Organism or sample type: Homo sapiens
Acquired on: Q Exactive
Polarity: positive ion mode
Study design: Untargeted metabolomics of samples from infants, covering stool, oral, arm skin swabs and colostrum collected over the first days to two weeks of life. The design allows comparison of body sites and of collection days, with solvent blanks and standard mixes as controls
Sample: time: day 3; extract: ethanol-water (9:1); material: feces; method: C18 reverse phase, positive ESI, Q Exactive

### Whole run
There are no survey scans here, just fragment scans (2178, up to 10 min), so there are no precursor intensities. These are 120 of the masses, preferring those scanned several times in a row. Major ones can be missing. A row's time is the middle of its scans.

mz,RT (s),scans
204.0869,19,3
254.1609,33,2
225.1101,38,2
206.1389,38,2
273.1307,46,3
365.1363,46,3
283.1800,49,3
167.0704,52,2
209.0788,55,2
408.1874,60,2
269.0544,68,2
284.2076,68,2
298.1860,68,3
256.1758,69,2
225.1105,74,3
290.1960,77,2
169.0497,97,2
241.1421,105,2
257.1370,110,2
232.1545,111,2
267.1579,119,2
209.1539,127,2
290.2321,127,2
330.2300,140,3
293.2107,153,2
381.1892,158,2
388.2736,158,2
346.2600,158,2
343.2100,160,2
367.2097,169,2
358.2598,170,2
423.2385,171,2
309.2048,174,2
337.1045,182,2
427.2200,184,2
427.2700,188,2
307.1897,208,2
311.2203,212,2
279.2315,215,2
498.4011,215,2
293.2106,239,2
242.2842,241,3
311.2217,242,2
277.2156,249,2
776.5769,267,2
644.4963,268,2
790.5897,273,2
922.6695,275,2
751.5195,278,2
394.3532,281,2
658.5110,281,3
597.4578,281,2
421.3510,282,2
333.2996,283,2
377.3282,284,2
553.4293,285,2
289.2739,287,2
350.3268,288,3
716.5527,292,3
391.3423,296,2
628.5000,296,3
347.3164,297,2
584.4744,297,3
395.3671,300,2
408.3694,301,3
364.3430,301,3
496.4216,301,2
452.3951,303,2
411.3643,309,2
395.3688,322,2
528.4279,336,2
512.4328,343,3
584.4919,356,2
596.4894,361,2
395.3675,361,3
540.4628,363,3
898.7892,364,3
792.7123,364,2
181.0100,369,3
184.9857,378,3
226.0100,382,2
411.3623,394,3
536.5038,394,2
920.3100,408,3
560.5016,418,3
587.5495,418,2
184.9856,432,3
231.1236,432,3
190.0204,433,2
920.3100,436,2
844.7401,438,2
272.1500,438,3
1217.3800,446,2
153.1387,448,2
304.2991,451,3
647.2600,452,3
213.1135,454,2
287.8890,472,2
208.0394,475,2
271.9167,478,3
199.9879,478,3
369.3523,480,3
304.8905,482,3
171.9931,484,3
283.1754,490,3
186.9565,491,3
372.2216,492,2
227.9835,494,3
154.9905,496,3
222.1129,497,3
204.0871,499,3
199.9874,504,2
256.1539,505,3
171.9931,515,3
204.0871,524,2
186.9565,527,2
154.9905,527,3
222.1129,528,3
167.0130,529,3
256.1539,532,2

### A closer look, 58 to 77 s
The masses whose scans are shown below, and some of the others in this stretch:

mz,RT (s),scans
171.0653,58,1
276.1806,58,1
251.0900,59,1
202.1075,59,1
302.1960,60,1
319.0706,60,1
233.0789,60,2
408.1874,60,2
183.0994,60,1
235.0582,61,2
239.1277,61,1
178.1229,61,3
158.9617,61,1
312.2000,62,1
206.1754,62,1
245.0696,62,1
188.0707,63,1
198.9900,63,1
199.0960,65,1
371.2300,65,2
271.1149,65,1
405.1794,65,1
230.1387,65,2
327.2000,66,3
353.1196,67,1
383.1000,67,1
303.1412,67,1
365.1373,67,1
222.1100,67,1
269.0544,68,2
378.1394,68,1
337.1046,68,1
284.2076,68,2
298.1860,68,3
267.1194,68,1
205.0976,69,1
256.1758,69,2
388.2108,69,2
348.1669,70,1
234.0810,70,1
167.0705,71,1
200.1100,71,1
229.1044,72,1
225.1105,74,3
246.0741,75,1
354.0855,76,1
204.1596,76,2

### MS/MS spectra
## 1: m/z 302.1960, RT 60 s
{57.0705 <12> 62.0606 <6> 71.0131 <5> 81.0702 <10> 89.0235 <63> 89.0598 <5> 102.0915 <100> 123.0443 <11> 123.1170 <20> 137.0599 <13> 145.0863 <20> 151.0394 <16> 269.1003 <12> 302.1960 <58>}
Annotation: Best ion formula, uncertain: C15H28NO5+. A better scan would help confirm this. Estimated probability 0.85.
Peak assignments: 302.1960 = C15H28NO5+ precursor; 151.0394 = C8H7O3+; 145.0863 = C7H13O3+; 137.0599 = C8H9O2+; 123.1170 = C9H15+; 123.0443 = C7H7O2+; 102.0915 = C5H12NO+; 89.0598 = C4H9O2+; 89.0235 = C3H5O3+; 81.0702 = C6H9+; 71.0131 = C3H3O2+; 62.0606 = C2H8NO+; 57.0705 = C4H9+
Ranked candidates for C15H27NO5 [M+H]+: CC1(C)CC(OC(=O)CCC(=O)O)CC(C)(C)N1CCO (0.16); CCON1C(C)(C)CC(OC(=O)CCC(=O)O)CC1(C)C (0.12); not listed (0.72)

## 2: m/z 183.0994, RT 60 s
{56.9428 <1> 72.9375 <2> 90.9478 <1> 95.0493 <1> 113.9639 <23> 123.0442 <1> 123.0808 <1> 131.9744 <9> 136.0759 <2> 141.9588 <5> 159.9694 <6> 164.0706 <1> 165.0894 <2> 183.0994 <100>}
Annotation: Ion formula C6H11N6O+; adduct and structure open. A better scan would help confirm this.

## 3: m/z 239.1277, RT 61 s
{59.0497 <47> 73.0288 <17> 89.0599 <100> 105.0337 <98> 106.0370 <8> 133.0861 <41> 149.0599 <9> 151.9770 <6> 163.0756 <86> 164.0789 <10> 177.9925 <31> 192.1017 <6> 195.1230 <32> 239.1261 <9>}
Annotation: C13H19O4+; most likely C13H18O4 as [M+H]+. No structure assigned. Estimated probability 0.91. Class: Benzene and substituted derivatives. A better scan would help confirm this.
Peak assignments: 239.1261 = C13H19O4+ precursor; 163.0756 = C10H11O2+ loss of C3H8O2; 149.0599 = C9H9O2+ loss of C4H10O2; 133.0861 = C6H13O3+; 105.0337 = C7H5O+; 89.0599 = C4H9O2+; 73.0288 = C3H5O2+; 59.0497 = C3H7O+

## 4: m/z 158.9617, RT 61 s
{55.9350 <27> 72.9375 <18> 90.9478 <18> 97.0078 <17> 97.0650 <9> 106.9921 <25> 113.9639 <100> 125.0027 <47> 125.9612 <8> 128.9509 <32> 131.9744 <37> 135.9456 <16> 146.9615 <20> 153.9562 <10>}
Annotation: Reads as salt cluster ion. Estimated probability 0.80.

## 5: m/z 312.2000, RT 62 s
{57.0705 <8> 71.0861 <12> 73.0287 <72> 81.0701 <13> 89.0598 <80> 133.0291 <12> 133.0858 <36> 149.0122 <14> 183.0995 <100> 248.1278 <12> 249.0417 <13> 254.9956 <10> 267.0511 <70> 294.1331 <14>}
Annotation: Best ion formula, uncertain: C13H30NO7+. A better scan would help confirm this.

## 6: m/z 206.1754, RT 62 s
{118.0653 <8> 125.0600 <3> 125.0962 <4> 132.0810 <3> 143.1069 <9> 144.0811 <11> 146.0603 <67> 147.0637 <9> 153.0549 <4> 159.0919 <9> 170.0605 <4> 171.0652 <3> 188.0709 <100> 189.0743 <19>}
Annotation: Best ion formula, uncertain: C10H24NO3+. A better scan would help confirm this. Much of the strong signal is not assigned to this ion.

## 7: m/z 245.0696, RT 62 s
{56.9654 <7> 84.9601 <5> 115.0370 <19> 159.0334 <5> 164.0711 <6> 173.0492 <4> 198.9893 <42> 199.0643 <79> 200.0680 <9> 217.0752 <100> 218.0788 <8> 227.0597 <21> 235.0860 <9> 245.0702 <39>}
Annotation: Reads as metal adduct ion. Estimated probability 0.66.

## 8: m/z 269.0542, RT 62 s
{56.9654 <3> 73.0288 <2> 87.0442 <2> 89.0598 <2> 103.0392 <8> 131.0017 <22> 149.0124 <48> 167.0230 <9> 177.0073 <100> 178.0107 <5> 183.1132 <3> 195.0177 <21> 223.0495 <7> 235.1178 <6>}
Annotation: Reads as metal adduct ion. Estimated probability 0.77.

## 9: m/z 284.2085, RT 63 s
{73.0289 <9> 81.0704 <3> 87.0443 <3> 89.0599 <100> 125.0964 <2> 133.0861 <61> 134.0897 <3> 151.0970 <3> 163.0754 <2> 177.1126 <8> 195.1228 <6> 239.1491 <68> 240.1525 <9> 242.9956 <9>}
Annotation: Tentatively 3,6,9,12,15-Pentaoxaheptadecan-1-ol, CCOCCOCCOCCOCCOCCO (C12H26O6, [M+NH4]+). Estimated probability 0.54. Class: Organooxygen compounds.
Peak assignments: 239.1491 = C10H23O6+ loss of C2H7N; 195.1228 = C8H19O5+ loss of C4H11NO; 133.0861 = C6H13O3+; 89.0599 = C4H9O2+; 73.0289 = C3H5O2+
Ranked candidates for C12H26O6 [M+NH4]+: 3,6,9,12,15-Pentaoxaheptadecan-1-ol, CCOCCOCCOCCOCCOCCO (0.54); not listed (0.46)

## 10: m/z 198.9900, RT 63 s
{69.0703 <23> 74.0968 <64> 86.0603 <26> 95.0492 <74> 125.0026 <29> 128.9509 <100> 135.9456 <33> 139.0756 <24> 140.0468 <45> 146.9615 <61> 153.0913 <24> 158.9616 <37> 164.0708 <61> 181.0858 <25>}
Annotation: Reads as iron adduct ion (FeC3H11O6+). Estimated probability 0.94.

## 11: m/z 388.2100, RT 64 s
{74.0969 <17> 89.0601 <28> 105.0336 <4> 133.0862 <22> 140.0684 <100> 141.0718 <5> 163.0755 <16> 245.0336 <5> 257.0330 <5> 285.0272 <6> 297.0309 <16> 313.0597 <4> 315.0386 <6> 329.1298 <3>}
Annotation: Best ion formula, uncertain: C22H30NO5+. A better scan would help confirm this. Much of the strong signal is not assigned to this ion.

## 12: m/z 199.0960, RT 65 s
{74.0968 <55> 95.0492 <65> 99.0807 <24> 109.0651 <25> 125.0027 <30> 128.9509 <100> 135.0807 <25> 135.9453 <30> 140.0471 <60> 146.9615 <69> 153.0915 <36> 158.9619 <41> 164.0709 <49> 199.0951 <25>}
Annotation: C10H15O4+; most likely C10H14O4 as [M+H]+. No structure assigned.

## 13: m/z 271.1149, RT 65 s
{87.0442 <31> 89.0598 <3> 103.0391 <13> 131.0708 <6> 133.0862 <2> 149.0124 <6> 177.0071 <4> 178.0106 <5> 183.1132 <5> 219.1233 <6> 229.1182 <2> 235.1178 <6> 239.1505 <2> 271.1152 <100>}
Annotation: Best ion formula, uncertain: C11H20NaO6+. This ion alone may not settle the call. Estimated probability 0.65.
Peak assignments: 271.1152 = C11H20NaO6+ precursor; 235.1178 = C10H19O6+ loss of CHNa; 219.1233 = C10H19O5+ loss of CHNaO; 133.0862 = C6H13O3+; 131.0708 = C6H11O3+; 103.0391 = C4H7O3+; 89.0598 = C4H9O2+; 87.0442 = C4H7O2+

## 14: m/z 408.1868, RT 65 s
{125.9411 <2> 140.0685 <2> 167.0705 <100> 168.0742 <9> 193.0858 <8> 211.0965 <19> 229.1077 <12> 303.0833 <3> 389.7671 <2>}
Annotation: Tentatively COc1cc(CC(O)CO)cc(OC)c1OC1OC(CO)C(O)C(O)C1O or a related isomer (C17H26O10, [M+NH4]+). Estimated probability 0.53.
Peak assignments: 229.1077 = C11H17O5+; 211.0965 = C11H15O4+; 193.0858 = C11H13O3+; 167.0705 = C9H11O3+

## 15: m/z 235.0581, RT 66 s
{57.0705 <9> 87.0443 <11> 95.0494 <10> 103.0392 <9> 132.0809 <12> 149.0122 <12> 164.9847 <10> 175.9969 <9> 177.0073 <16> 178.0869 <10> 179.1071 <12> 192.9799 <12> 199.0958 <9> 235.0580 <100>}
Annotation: Best ion formula, uncertain: C10H12NaO5+. This ion alone may not settle the call.

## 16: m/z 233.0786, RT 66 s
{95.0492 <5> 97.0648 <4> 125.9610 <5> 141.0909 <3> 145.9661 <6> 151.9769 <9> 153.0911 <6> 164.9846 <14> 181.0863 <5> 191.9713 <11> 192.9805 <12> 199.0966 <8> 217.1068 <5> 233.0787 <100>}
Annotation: Best ion formula, uncertain: C11H14NaO4+. A better scan would help confirm this.

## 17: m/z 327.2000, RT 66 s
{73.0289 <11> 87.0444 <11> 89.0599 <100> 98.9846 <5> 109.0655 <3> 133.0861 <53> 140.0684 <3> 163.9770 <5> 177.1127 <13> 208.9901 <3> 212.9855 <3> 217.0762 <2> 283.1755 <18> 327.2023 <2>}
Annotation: Tentatively heptaethylene glycol, OCCOCCOCCOCCOCCOCCOCCO (C14H30O8, [M+H]+). Estimated probability 0.58. Class: Organooxygen compounds.
Peak assignments: 327.2023 = C14H31O8+ precursor; 283.1755 = C12H27O7+ loss of C2H4O; 177.1127 = C8H17O4+; 133.0861 = C6H13O3+; 89.0599 = C4H9O2+; 87.0444 = C4H7O2+; 73.0289 = C3H5O2+
Ranked candidates for C14H30O8 [M+H]+: heptaethylene glycol, OCCOCCOCCOCCOCCOCCOCCO (0.58); not listed (0.42)

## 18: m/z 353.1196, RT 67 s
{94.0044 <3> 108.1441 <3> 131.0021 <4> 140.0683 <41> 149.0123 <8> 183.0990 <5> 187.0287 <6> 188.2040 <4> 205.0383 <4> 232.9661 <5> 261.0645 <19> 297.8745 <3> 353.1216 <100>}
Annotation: Best ion formula, uncertain: C15H22NaO8+. A better scan would help confirm this.

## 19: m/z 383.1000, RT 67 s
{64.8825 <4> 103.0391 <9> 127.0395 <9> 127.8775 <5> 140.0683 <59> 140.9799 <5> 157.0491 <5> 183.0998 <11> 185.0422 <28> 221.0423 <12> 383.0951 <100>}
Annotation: By mass alone: 127.0395 C6H7O3+, 103.0391 C4H7O3+.

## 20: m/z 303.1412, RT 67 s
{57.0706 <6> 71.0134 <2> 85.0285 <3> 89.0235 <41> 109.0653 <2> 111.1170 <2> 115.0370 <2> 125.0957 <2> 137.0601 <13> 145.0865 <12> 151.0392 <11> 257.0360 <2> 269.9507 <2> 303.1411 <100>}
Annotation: Best ion formula, uncertain: C12H24NaO7+. This ion alone may not settle the call. Estimated probability 0.56.
Peak assignments: 303.1411 = C12H24NaO7+ precursor; 151.0392 = C8H7O3+; 145.0865 = C7H13O3+; 137.0601 = C8H9O2+; 125.0957 = C8H13O+; 115.0370 = C3H8NaO3+; 111.1170 = C8H15+; 109.0653 = C7H9O+; 89.0235 = C3H5O3+; 85.0285 = C4H5O2+; 71.0134 = C3H3O2+; 57.0706 = C4H9+

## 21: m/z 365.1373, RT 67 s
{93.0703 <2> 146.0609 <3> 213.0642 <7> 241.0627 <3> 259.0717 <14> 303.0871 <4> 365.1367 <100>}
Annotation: Best ion formula, uncertain: C20H22NaO5+. A better scan would help confirm this.

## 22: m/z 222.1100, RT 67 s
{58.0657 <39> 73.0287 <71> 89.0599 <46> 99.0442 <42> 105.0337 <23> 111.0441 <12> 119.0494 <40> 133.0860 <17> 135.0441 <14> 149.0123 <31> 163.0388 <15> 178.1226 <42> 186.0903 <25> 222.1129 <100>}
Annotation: C12H16NO3+; most likely C12H15NO3 as [M+H]+. No structure assigned. Estimated probability 0.83.
Peak assignments: 222.1129 = C12H16NO3+ precursor; 178.1226 = C11H16NO+ loss of CO2; 163.0388 = C9H7O3+ loss of C3H9N; 135.0441 = C8H7O2+ loss of C4H9NO; 119.0494 = C8H7O+; 111.0441 = C6H7O2+; 105.0337 = C7H5O+; 99.0442 = C5H7O2+; 73.0287 = C3H5O2+; 58.0657 = C3H8N+

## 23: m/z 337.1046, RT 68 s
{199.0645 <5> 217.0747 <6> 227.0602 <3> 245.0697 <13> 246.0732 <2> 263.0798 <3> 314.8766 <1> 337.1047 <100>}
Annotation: Best ion formula, uncertain: C18H18NaO5+. A better scan would help confirm this.

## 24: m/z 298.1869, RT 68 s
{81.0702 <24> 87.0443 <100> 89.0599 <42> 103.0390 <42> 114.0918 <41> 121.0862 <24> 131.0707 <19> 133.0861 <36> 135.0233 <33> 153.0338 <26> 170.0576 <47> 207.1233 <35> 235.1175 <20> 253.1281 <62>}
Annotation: Best ion formula, uncertain: C12H28NO7+. A better scan would help confirm this. Estimated probability 0.87.
Peak assignments: 253.1281 = C10H21O7+ loss of C2H7N; 235.1175 = C10H19O6+; 207.1233 = C9H19O5+ loss of C3H9NO2; 133.0861 = C6H13O3+; 131.0707 = C6H11O3+; 121.0862 = C5H13O3+; 103.0390 = C4H7O3+; 89.0599 = C4H9O2+; 87.0443 = C4H7O2+; 81.0702 = C6H9+

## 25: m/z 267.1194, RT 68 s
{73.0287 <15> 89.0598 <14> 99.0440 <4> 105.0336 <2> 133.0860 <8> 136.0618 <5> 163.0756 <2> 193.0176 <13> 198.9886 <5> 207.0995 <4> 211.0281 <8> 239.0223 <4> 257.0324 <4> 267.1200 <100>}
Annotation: C12H20NaO5+; most likely C12H20O5 as [M+Na]+. No structure assigned. A better scan would help confirm this. Estimated probability 0.74.
Peak assignments: 267.1200 = C12H20NaO5+ precursor; 207.0995 = C10H16NaO3+ loss of C2H4O2; 163.0756 = C10H11O2+; 133.0860 = C6H13O3+; 105.0336 = C7H5O+; 99.0440 = C5H7O2+; 89.0598 = C4H9O2+; 73.0287 = C3H5O2+

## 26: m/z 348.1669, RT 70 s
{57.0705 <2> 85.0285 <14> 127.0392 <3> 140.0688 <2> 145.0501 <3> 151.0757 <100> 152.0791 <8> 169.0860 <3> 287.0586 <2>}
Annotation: [M+NH4]+ of C15H22O8; probably COc1cc(CCO)ccc1OC1OC(CO)C(O)C(O)C1O or a near isomer. Estimated probability 0.80. Class: Organooxygen compounds.
Peak assignments: 151.0757 = C9H11O2+; 85.0285 = C4H5O2+
Ranked candidates for C15H22O8 [M+NH4]+: COc1cc(CCO)ccc1OC1OC(CO)C(O)C(O)C1O (0.12); COc1cc(CCOC2OC(CO)C(O)C(O)C2O)ccc1O (0.08); COc1ccc(CCO)cc1OC1OC(CO)C(O)C(O)C1O (in silico) (0.03); not listed (0.77)

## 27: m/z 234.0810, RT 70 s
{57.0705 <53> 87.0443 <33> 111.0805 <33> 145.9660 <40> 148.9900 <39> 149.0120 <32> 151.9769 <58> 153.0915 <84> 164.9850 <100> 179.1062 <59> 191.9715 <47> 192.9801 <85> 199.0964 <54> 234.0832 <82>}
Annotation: By mass alone: 87.0443 C4H7O2+, 57.0705 C4H9+.

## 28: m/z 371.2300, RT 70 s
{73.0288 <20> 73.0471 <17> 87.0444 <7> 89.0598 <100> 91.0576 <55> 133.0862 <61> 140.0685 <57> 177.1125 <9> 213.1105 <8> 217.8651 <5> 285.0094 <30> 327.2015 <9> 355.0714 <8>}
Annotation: Tentatively Octaethylene glycol, OCCOCCOCCOCCOCCOCCOCCOCCO (C16H34O9, [M+H]+). Estimated probability 0.51. Class: Organooxygen compounds.
Peak assignments: 327.2015 = C14H31O8+ loss of C2H4O; 177.1125 = C8H17O4+; 133.0862 = C6H13O3+; 89.0598 = C4H9O2+; 87.0444 = C4H7O2+; 73.0288 = C3H5O2+
Ranked candidates for C16H34O9 [M+H]+: Octaethylene glycol, OCCOCCOCCOCCOCCOCCOCCOCCO (0.51); not listed (0.49)

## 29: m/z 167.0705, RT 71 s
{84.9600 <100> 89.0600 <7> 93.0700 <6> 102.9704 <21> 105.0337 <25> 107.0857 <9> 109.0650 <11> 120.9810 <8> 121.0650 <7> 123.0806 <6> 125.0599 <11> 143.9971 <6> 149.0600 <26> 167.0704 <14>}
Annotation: C9H11O3+; most likely C9H10O3 as [M+H]+. No structure assigned. Much of the strong signal is not assigned to this ion.

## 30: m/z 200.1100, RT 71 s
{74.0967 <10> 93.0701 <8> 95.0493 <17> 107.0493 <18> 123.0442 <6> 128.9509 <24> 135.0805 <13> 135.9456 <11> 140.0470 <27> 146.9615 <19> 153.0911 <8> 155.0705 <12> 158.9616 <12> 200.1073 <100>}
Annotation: C13H14NO+; most likely C13H13NO as [M+H]+. No structure assigned.

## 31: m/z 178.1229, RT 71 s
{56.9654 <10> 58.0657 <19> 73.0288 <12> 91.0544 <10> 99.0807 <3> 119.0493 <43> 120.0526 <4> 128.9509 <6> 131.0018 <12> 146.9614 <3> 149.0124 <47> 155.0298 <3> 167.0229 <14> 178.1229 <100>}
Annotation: Ion formula C11H16NO+; adduct and structure open.

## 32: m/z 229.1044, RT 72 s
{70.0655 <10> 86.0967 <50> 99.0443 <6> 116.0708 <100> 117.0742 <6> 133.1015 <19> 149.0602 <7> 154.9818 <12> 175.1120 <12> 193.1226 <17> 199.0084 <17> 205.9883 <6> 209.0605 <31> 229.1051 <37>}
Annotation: By mass alone: 86.0967 C5H12N+, 70.0655 C4H8N+.

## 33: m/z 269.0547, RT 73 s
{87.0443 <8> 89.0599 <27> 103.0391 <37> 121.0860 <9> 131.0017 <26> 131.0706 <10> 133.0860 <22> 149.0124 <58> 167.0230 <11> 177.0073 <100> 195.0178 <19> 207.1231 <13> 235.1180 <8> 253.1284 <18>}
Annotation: Reads as metal adduct ion. Estimated probability 0.77.

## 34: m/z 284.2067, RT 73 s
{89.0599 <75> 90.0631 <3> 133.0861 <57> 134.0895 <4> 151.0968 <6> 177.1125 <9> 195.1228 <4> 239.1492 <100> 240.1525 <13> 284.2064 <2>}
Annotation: Tentatively 3,6,9,12,15-Pentaoxaheptadecan-1-ol, CCOCCOCCOCCOCCOCCO (C12H26O6, [M+NH4]+). Estimated probability 0.55. Class: Organooxygen compounds.
Peak assignments: 284.2064 = C12H30NO6+ precursor; 239.1492 = C10H23O6+ loss of C2H7N; 151.0968 = C6H15O4+; 133.0861 = C6H13O3+; 89.0599 = C4H9O2+
Ranked candidates for C12H26O6 [M+NH4]+: 3,6,9,12,15-Pentaoxaheptadecan-1-ol, CCOCCOCCOCCOCCOCCO (0.55); not listed (0.45)

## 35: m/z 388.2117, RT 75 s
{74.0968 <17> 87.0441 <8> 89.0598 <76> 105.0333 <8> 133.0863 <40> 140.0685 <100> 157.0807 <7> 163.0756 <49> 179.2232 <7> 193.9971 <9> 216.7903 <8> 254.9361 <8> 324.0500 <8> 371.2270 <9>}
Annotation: Best ion formula, uncertain: C22H30NO5+. A better scan would help confirm this. Estimated probability 0.72.
Peak assignments: 163.0756 = C10H11O2+; 105.0333 = C7H5O+; 87.0441 = C4H7O2+; 74.0968 = C4H12N+

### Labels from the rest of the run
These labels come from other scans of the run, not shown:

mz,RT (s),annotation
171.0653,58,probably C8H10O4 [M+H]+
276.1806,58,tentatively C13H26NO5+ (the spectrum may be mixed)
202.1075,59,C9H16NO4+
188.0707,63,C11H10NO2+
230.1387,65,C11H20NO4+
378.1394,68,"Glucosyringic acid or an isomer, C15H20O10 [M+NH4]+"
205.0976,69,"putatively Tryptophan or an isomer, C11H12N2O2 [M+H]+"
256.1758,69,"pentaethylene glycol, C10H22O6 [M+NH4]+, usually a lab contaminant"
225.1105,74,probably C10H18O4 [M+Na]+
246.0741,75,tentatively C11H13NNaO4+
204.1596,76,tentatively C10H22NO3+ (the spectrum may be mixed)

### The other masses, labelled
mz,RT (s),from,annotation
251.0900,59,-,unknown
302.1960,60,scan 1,tentatively C15H28NO5+
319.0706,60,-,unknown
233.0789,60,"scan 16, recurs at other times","tentatively C11H14NaO4+ (perhaps background, or a peak's tail)"
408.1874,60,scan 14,"tentatively COc1cc(CC(O)CO)cc(OC)c1OC1OC(CO)C(O)C(O)C1O or an isomer, C17H26O10 [M+NH4]+"
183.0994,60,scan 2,probably C6H11N6O+
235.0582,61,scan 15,tentatively C10H12NaO5+
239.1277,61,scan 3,probably C13H18O4 [M+H]+
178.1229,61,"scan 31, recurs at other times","probably C11H16NO+ (perhaps background, or a peak's tail)"
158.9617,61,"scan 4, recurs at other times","probably a salt cluster ion (perhaps background, or a peak's tail)"
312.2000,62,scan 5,tentatively C13H30NO7+
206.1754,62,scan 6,tentatively C10H24NO3+ (the spectrum may be mixed)
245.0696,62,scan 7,probably a metal adduct ion
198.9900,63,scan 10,probably an iron adduct ion
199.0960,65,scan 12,probably C10H14O4 [M+H]+
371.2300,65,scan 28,"tentatively Octaethylene glycol, C16H34O9 [M+H]+, usually a lab contaminant"
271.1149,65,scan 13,tentatively C11H20NaO6+
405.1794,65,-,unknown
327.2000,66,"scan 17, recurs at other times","tentatively heptaethylene glycol, C14H30O8 [M+H]+, usually a lab contaminant (perhaps background, or a peak's tail)"
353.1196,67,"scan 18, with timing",probably [M+Na]+ of the molecule that gives 348.1669 (likely COc1cc(CCO)ccc1OC1OC(CO)C(O)C(O)C1O or an isomer)
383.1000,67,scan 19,unknown
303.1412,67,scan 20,tentatively C12H24NaO7+
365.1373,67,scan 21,tentatively C20H22NaO5+
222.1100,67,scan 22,probably C12H15NO3 [M+H]+
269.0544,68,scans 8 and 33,probably a metal adduct ion
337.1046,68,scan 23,tentatively C18H18NaO5+
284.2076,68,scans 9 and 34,"tentatively 3,6,9,12,15-Pentaoxaheptadecan-1-ol, C12H26O6 [M+NH4]+, usually a lab contaminant"
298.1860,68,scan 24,tentatively C12H28NO7+
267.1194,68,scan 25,probably C12H20O5 [M+Na]+
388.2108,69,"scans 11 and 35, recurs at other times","tentatively C22H30NO5+ (the spectrum may be mixed) (perhaps background, or a peak's tail)"
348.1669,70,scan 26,"likely COc1cc(CCO)ccc1OC1OC(CO)C(O)C(O)C1O or an isomer, C15H22O8 [M+NH4]+"
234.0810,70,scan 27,unknown
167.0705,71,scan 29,probably C9H10O3 [M+H]+ (the spectrum may be mixed)
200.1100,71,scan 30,probably C13H13NO [M+H]+
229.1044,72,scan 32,unknown
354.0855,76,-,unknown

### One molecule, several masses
- At 70 s, 2 masses probably come from one molecule, likely COc1cc(CCO)ccc1OC1OC(CO)C(O)C(O)C1O or an isomer (C15H22O8): 348.1669 [M+NH4]+ and 353.1196 [M+Na]+.